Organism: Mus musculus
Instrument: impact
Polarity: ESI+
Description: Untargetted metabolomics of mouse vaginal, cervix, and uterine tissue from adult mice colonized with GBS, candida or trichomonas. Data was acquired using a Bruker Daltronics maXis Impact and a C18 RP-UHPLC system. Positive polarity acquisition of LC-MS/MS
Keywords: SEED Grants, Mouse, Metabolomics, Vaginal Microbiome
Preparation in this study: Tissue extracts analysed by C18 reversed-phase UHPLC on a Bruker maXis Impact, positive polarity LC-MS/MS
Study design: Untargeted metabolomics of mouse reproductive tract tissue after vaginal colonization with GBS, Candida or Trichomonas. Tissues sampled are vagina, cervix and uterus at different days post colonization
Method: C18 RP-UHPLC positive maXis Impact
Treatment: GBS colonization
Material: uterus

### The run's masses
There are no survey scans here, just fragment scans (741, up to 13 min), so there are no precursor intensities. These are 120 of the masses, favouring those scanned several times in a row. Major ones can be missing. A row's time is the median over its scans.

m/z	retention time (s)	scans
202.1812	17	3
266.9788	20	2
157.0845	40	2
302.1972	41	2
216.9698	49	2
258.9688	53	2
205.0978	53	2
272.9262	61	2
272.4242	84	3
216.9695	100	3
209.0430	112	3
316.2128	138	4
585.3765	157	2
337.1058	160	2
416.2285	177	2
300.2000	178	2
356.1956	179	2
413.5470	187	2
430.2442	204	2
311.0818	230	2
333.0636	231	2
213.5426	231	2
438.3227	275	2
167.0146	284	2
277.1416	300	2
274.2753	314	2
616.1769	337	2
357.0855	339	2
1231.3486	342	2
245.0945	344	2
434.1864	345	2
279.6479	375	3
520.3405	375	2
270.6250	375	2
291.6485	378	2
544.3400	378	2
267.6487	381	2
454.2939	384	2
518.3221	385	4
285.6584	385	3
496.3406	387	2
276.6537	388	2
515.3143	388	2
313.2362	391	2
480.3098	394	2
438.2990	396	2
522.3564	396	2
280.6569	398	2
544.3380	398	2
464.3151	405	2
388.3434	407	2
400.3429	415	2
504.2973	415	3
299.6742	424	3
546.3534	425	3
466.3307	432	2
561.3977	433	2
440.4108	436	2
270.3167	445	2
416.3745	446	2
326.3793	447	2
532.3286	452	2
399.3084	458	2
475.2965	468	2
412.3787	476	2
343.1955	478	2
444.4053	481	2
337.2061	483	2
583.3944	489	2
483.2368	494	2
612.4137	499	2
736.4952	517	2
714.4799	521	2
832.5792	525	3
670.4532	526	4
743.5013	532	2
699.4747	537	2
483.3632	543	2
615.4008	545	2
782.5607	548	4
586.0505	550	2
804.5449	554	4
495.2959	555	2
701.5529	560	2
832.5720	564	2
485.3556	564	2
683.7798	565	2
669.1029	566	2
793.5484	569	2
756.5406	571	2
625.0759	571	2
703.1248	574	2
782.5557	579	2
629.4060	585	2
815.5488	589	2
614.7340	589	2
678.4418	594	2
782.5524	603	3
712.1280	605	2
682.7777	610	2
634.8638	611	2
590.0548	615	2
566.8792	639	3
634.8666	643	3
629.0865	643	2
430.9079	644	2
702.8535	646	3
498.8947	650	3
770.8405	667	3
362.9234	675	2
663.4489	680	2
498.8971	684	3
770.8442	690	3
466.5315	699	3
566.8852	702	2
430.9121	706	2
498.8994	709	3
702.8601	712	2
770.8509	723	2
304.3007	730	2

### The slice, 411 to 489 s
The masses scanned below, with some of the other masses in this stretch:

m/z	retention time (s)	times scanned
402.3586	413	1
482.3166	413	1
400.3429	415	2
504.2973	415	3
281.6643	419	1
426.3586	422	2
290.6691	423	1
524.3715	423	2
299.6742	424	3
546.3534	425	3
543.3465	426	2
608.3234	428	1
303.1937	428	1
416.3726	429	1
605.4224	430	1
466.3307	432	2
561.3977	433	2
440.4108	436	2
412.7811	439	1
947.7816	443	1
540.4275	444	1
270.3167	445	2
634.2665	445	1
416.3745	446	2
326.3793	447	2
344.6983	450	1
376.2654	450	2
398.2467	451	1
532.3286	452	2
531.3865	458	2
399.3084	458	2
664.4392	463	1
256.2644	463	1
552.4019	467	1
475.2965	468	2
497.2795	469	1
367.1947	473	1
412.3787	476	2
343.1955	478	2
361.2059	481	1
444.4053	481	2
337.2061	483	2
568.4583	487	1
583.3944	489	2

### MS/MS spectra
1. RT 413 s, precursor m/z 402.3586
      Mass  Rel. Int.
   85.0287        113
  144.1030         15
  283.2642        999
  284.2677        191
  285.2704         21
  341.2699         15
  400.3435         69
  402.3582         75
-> Tentatively 2-hexadecanoyloxyethyl-bis(2-hydroxyethyl)-methylazanium, CCCCCCCCCCCCCCCC(=O)OCC[N+](C)(CCO)CCO or a related isomer (C23H48NO4, [M]+). Confidence 0.70.
Peak assignments:
m/z 85.0287 C4H5O2+
m/z 283.2642 C18H35O2+
m/z 402.3582 precursor

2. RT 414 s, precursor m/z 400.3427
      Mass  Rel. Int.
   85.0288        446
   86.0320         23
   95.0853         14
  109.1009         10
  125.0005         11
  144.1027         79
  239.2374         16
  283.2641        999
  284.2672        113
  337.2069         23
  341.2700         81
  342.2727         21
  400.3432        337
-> [M+H]+ of CAR 16:0, C23H45NO4 (rule-based lipid annotation).
Peak assignments:
m/z 85.0288 C4H5O2+
m/z 144.1027 C7H14NO2+
m/z 283.2641 C18H35O2+
m/z 341.2700 C20H37O4+
m/z 400.3432 precursor

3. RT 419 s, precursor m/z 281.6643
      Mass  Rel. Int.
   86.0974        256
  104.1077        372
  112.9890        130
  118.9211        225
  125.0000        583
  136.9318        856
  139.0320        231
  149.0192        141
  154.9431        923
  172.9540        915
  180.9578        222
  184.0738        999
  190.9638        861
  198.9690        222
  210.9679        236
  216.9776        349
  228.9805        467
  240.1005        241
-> Likely inorganic or metal-containing ion. This scan alone may not settle the call. Confidence 0.74.

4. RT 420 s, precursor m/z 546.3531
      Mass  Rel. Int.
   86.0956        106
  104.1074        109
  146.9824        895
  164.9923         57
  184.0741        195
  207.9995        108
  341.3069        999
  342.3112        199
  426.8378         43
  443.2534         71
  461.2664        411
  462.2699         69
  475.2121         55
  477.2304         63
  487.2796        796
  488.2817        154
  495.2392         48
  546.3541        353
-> Level 3: C26H54NO7P | [M+Na]+ | LPC 18:0 or isomer. The spectrum gives chain length, not branching or attachment site.
Peak assignments:
m/z 104.1074 C5H14NO+
m/z 146.9824 C2H5NaO4P+
m/z 341.3069 C21H41O3+
m/z 443.2534 C21H41NaO6P+
m/z 487.2796 C23H45NaO7P+
m/z 546.3541 precursor

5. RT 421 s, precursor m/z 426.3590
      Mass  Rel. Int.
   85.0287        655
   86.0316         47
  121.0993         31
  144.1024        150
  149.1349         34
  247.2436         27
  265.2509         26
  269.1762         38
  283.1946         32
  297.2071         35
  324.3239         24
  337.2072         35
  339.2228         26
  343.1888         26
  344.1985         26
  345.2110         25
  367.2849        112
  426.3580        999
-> [M+H]+ of CAR 18:1, C25H47NO4 (rule-based lipid annotation).
Peak assignments:
m/z 85.0287 C4H5O2+
m/z 144.1024 C7H14NO2+
m/z 247.2436 C18H31+
m/z 269.1762 C15H25O4+
m/z 297.2071 C17H29O4+
m/z 367.2849 C22H39O4+
m/z 426.3580 precursor

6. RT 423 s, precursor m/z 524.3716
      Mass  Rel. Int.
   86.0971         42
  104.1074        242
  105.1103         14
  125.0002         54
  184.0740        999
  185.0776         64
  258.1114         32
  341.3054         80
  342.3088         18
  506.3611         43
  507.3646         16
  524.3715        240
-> Appears at about the same time as scan 4, and the two masses fit one molecule, C26H54NO7P, as [M+Na]+ there and [M+H]+ here. [M+H]+ of LPC 18:0, C26H54NO7P (rule-based lipid annotation). Branching and the place of the chain on the backbone are not determined.
Peak assignments:
m/z 86.0971 C5H12N+
m/z 104.1074 C5H14NO+
m/z 125.0002 C2H6O4P+
m/z 184.0740 C5H15NO4P+
m/z 341.3054 C21H41O3+
m/z 506.3611 C26H53NO6P+
m/z 524.3715 precursor

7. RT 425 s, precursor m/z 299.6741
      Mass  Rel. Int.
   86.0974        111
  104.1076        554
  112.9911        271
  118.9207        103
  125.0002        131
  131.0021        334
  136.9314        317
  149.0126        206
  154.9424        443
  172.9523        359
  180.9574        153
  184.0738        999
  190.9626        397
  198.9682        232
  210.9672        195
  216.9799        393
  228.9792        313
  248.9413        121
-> No formula scored well. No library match.

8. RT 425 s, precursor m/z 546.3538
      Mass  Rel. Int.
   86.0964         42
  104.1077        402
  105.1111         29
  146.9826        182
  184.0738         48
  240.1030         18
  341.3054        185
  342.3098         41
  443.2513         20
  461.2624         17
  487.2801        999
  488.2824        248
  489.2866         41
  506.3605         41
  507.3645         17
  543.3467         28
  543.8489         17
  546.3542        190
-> Appears at about the same time as scan 6, and the two masses fit one molecule, C26H54NO7P, as [M+H]+ there and [M+Na]+ here. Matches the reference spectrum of LPC 18:0: C26H54NO7P, ion [M+Na]+. Branching and the place of the chain on the backbone are not determined.
Peak assignments:
m/z 86.0964 C5H12N+
m/z 104.1077 C5H14NO+
m/z 146.9826 C2H5NaO4P+
m/z 341.3054 C21H41O3+
m/z 487.2801 C23H45NaO7P+

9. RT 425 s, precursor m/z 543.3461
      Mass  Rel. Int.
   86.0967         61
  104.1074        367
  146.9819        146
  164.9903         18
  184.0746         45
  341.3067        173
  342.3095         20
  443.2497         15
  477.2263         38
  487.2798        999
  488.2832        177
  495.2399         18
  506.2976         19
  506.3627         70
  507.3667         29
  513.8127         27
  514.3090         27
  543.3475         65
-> No formula scored well. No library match.

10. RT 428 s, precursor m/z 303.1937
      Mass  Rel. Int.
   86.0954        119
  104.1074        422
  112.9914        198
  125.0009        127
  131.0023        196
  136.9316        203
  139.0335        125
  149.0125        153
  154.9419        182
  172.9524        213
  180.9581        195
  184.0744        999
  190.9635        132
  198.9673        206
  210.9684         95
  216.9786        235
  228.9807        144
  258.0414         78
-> No formula scored well. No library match.

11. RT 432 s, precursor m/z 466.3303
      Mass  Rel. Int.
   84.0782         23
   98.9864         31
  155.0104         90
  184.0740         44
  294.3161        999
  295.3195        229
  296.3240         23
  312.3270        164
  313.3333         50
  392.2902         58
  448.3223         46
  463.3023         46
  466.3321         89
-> Likely formula C23H48NO6P ([M+H]+, ion C23H49NO6P+). Confidence 0.98.
Peak assignments:
m/z 155.0104 C3H8O5P+
m/z 184.0740 C5H15NO4P+
m/z 294.3161 C20H40N+
m/z 312.3270 C20H42NO+
m/z 448.3223 C23H47NO5P+
m/z 466.3321 precursor
Chance of each structure for C23H48NO6P [M+H]+:
CCCCCCCCC=CCCCCCCCCNCCOP(=O)(O)OCC(O)CO (in silico): 9%
not listed: 91%

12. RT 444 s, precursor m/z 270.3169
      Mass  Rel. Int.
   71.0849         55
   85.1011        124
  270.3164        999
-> Tentative composition C18H40N+. This scan alone may not settle the call. Confidence 0.89.
Peak assignments:
m/z 71.0849 C5H11+
m/z 85.1011 C6H13+
m/z 270.3164 precursor

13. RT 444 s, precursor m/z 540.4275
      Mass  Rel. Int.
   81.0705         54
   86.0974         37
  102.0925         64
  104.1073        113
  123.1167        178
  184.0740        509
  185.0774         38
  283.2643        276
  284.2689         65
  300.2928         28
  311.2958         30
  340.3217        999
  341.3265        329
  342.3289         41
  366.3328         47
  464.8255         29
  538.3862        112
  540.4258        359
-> No formula scored well. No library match.

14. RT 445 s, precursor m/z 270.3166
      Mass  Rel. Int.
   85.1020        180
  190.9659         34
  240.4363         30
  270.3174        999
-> Composition C18H40N+; not identified further. This scan alone may not settle the call. Confidence 0.95.
Peak assignments:
m/z 85.1020 C6H13+
m/z 270.3174 precursor

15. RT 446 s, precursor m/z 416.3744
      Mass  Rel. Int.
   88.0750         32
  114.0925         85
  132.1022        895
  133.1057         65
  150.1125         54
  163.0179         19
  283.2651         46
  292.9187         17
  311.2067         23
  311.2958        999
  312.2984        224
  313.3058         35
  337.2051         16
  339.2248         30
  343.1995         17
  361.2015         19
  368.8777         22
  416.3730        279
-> Tentatively CCCCCCCCCCCCCCCCCC(=O)OCCN(CCO)CCO or a related isomer (C24H49NO4, [M+H]+). Confidence 0.62.
Peak assignments:
m/z 114.0925 C6H12NO+
m/z 132.1022 C6H14NO2+
m/z 150.1125 C6H16NO3+
m/z 283.2651 C18H35O2+
m/z 311.2958 C20H39O2+
m/z 416.3730 precursor

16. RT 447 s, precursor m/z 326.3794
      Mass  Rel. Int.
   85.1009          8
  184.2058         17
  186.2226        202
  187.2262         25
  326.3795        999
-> Didecyl-dimethylammonium, CCCCCCCCCC[N+](C)(C)CCCCCCCCCC or a close isomer (C22H48N, [M]+). Confidence 0.96.
Peak assignments:
m/z 85.1009 C6H13+
m/z 184.2058 C12H26N+
m/z 186.2226 C12H28N+
m/z 326.3795 precursor

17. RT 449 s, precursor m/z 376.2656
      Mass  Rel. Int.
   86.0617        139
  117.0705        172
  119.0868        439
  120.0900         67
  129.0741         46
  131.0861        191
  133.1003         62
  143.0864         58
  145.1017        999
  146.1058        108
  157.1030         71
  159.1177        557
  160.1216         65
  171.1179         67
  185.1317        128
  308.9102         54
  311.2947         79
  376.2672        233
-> Composition C26H34NO+; not identified further. Confidence 0.96.
Peak assignments:
m/z 117.0705 C9H9+
m/z 119.0868 C9H11+
m/z 131.0861 C10H11+
m/z 143.0864 C11H11+
m/z 145.1017 C11H13+
m/z 159.1177 C12H15+
m/z 171.1179 C13H15+
m/z 376.2672 precursor

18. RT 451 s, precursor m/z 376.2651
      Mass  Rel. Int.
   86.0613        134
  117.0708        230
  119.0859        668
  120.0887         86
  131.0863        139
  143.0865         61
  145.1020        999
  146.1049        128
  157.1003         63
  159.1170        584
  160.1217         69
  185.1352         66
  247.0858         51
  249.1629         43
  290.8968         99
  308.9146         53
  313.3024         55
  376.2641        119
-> Likely formula C26H33NO ([M+H]+, ion C26H34NO+). Confidence 0.87.
Peak assignments:
m/z 86.0613 C4H8NO+
m/z 117.0708 C9H9+
m/z 119.0859 C9H11+
m/z 131.0863 C10H11+
m/z 143.0865 C11H11+
m/z 145.1020 C11H13+
m/z 159.1170 C12H15+
m/z 376.2641 precursor

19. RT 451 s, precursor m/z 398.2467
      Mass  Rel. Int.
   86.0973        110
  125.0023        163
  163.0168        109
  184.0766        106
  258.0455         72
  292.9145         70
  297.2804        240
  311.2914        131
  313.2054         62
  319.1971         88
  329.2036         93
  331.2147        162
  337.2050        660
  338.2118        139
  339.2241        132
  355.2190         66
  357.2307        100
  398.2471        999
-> Appears at about the same time as scan 18, and together they fit one molecule, C26H33NO, as [M+H]+ there and [M+Na]+ here. The ion is then C26H33NNaO+.

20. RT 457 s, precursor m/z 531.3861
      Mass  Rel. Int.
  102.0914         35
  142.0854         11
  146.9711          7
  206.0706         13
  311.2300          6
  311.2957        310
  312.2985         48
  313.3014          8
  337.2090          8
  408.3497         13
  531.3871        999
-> Tentative composition C27H56NaO8+. This ion alone may not settle the call. Confidence 0.68.
Peak assignments:
m/z 311.2957 C20H39O2+
m/z 531.3871 precursor

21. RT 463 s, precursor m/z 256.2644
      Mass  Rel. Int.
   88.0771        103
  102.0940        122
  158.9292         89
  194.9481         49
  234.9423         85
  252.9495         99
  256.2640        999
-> Composition C16H34NO+; not identified further. This scan alone may not settle the call.

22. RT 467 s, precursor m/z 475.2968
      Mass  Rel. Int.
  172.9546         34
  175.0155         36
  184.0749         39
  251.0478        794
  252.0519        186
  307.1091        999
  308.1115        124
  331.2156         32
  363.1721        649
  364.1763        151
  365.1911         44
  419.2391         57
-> Tentative composition C28H44O4P+. This scan alone may not settle the call.

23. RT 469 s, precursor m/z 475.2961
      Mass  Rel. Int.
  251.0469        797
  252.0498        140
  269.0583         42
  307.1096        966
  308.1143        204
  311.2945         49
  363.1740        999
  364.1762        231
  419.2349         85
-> Likely formula C28H43O4P ([M+H]+, ion C28H44O4P+). Confidence 0.90.
Peak assignments:
m/z 251.0469 C12H12O4P+
m/z 307.1096 C16H20O4P+
m/z 363.1740 C20H28O4P+
m/z 419.2349 C24H36O4P+

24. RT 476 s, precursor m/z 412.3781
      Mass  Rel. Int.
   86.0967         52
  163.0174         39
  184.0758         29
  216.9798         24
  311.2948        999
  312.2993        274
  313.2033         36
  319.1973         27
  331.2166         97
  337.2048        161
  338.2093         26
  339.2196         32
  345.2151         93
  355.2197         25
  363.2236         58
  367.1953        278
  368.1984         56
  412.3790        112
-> Ranked ion formulas (unconfirmed): C25H50NO3+ 0.10. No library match.

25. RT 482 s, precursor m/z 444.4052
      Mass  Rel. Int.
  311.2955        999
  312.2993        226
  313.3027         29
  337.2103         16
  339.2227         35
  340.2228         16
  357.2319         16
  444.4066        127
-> Tentative composition C26H54NO4+. This scan alone may not settle the call. Confidence 0.77.
Peak assignments:
m/z 311.2955 C20H39O2+
m/z 444.4066 precursor

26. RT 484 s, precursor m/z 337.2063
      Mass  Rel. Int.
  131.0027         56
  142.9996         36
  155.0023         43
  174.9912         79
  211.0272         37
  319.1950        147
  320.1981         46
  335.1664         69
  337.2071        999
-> Tentative composition C19H30ClN2O+. This scan alone may not settle the call.

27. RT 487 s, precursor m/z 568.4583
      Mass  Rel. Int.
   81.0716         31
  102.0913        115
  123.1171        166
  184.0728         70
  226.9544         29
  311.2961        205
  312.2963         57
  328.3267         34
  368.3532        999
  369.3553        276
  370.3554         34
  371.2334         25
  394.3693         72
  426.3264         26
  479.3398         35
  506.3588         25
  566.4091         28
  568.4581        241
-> Likely formula C33H61NO6 ([M+H]+, ion C33H62NO6+). This scan alone may not settle the call. Confidence 0.79.
Peak assignments:
m/z 102.0913 C5H12NO+
m/z 123.1171 C9H15+
m/z 311.2961 C20H39O2+
m/z 368.3532 C23H46NO2+
m/z 394.3693 C25H48NO2+
m/z 568.4581 precursor
Chance of each structure for C33H61NO6 [M+H]+:
CCCCCCCCCCCCCCCCCC(=O)OCCN1C(C)(C)CC(OC(=O)CCC(=O)O)CC1(C)C (in silico): 15%
not listed: 85%

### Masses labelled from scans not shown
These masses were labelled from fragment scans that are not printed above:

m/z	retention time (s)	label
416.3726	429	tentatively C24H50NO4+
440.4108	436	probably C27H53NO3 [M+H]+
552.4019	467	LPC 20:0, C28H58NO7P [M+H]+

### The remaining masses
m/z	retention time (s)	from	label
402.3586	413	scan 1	tentatively 2-hexadecanoyloxyethyl-bis(2-hydroxyethyl)-methylazanium or an isomer, C23H48NO4 [M]+, usually a lab contaminant
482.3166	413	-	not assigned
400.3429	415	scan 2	CAR 16:0, C23H45NO4 [M+H]+
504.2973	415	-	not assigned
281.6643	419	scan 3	probably an inorganic or metal-containing ion
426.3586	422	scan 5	CAR 18:1, C25H47NO4 [M+H]+
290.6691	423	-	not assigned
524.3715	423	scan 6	LPC 18:0, C26H54NO7P [M+H]+
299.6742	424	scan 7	not assigned
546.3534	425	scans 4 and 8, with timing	probably [M+Na]+ of the molecule that gives 524.3715 (LPC 18:0)
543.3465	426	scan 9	not assigned
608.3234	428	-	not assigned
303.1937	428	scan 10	not assigned
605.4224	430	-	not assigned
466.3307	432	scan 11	probably C23H48NO6P [M+H]+
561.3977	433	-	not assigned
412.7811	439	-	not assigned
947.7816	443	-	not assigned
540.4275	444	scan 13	not assigned
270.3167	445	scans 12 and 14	tentatively C18H40N+
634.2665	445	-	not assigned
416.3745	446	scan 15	tentatively CCCCCCCCCCCCCCCCCC(=O)OCCN(CCO)CCO or an isomer, C24H49NO4 [M+H]+, usually a lab contaminant
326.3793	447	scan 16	Didecyl-dimethylammonium or an isomer, C22H48N [M]+, usually a lab contaminant
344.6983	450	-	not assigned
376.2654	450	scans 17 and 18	probably C26H33NO [M+H]+
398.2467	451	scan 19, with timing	probably [M+Na]+ of the molecule that gives 376.2654 (C26H33NO)
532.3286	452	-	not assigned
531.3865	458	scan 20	tentatively C27H56NaO8+
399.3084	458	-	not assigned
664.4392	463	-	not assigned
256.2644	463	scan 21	probably C16H34NO+
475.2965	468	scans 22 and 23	probably C28H43O4P [M+H]+
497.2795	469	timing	probably [M+Na]+ of the molecule that gives 475.2965 (C28H43O4P)
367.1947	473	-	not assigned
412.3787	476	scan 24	not assigned
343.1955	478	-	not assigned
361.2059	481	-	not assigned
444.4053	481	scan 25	tentatively C26H54NO4+
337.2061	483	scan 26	tentatively C19H30ClN2O+
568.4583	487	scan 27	probably C33H61NO6 [M+H]+
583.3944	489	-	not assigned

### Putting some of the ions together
- At 423 s, 2 masses probably come from one molecule, LPC 18:0 (C26H54NO7P): 524.3715 [M+H]+ and 546.3534 [M+Na]+.
- At 450 s, 2 masses probably come from one molecule, C26H33NO: 376.2654 [M+H]+ and 398.2467 [M+Na]+.
- At 468 s, 2 masses probably come from one molecule, C28H43O4P: 475.2965 [M+H]+ and 497.2795 [M+Na]+.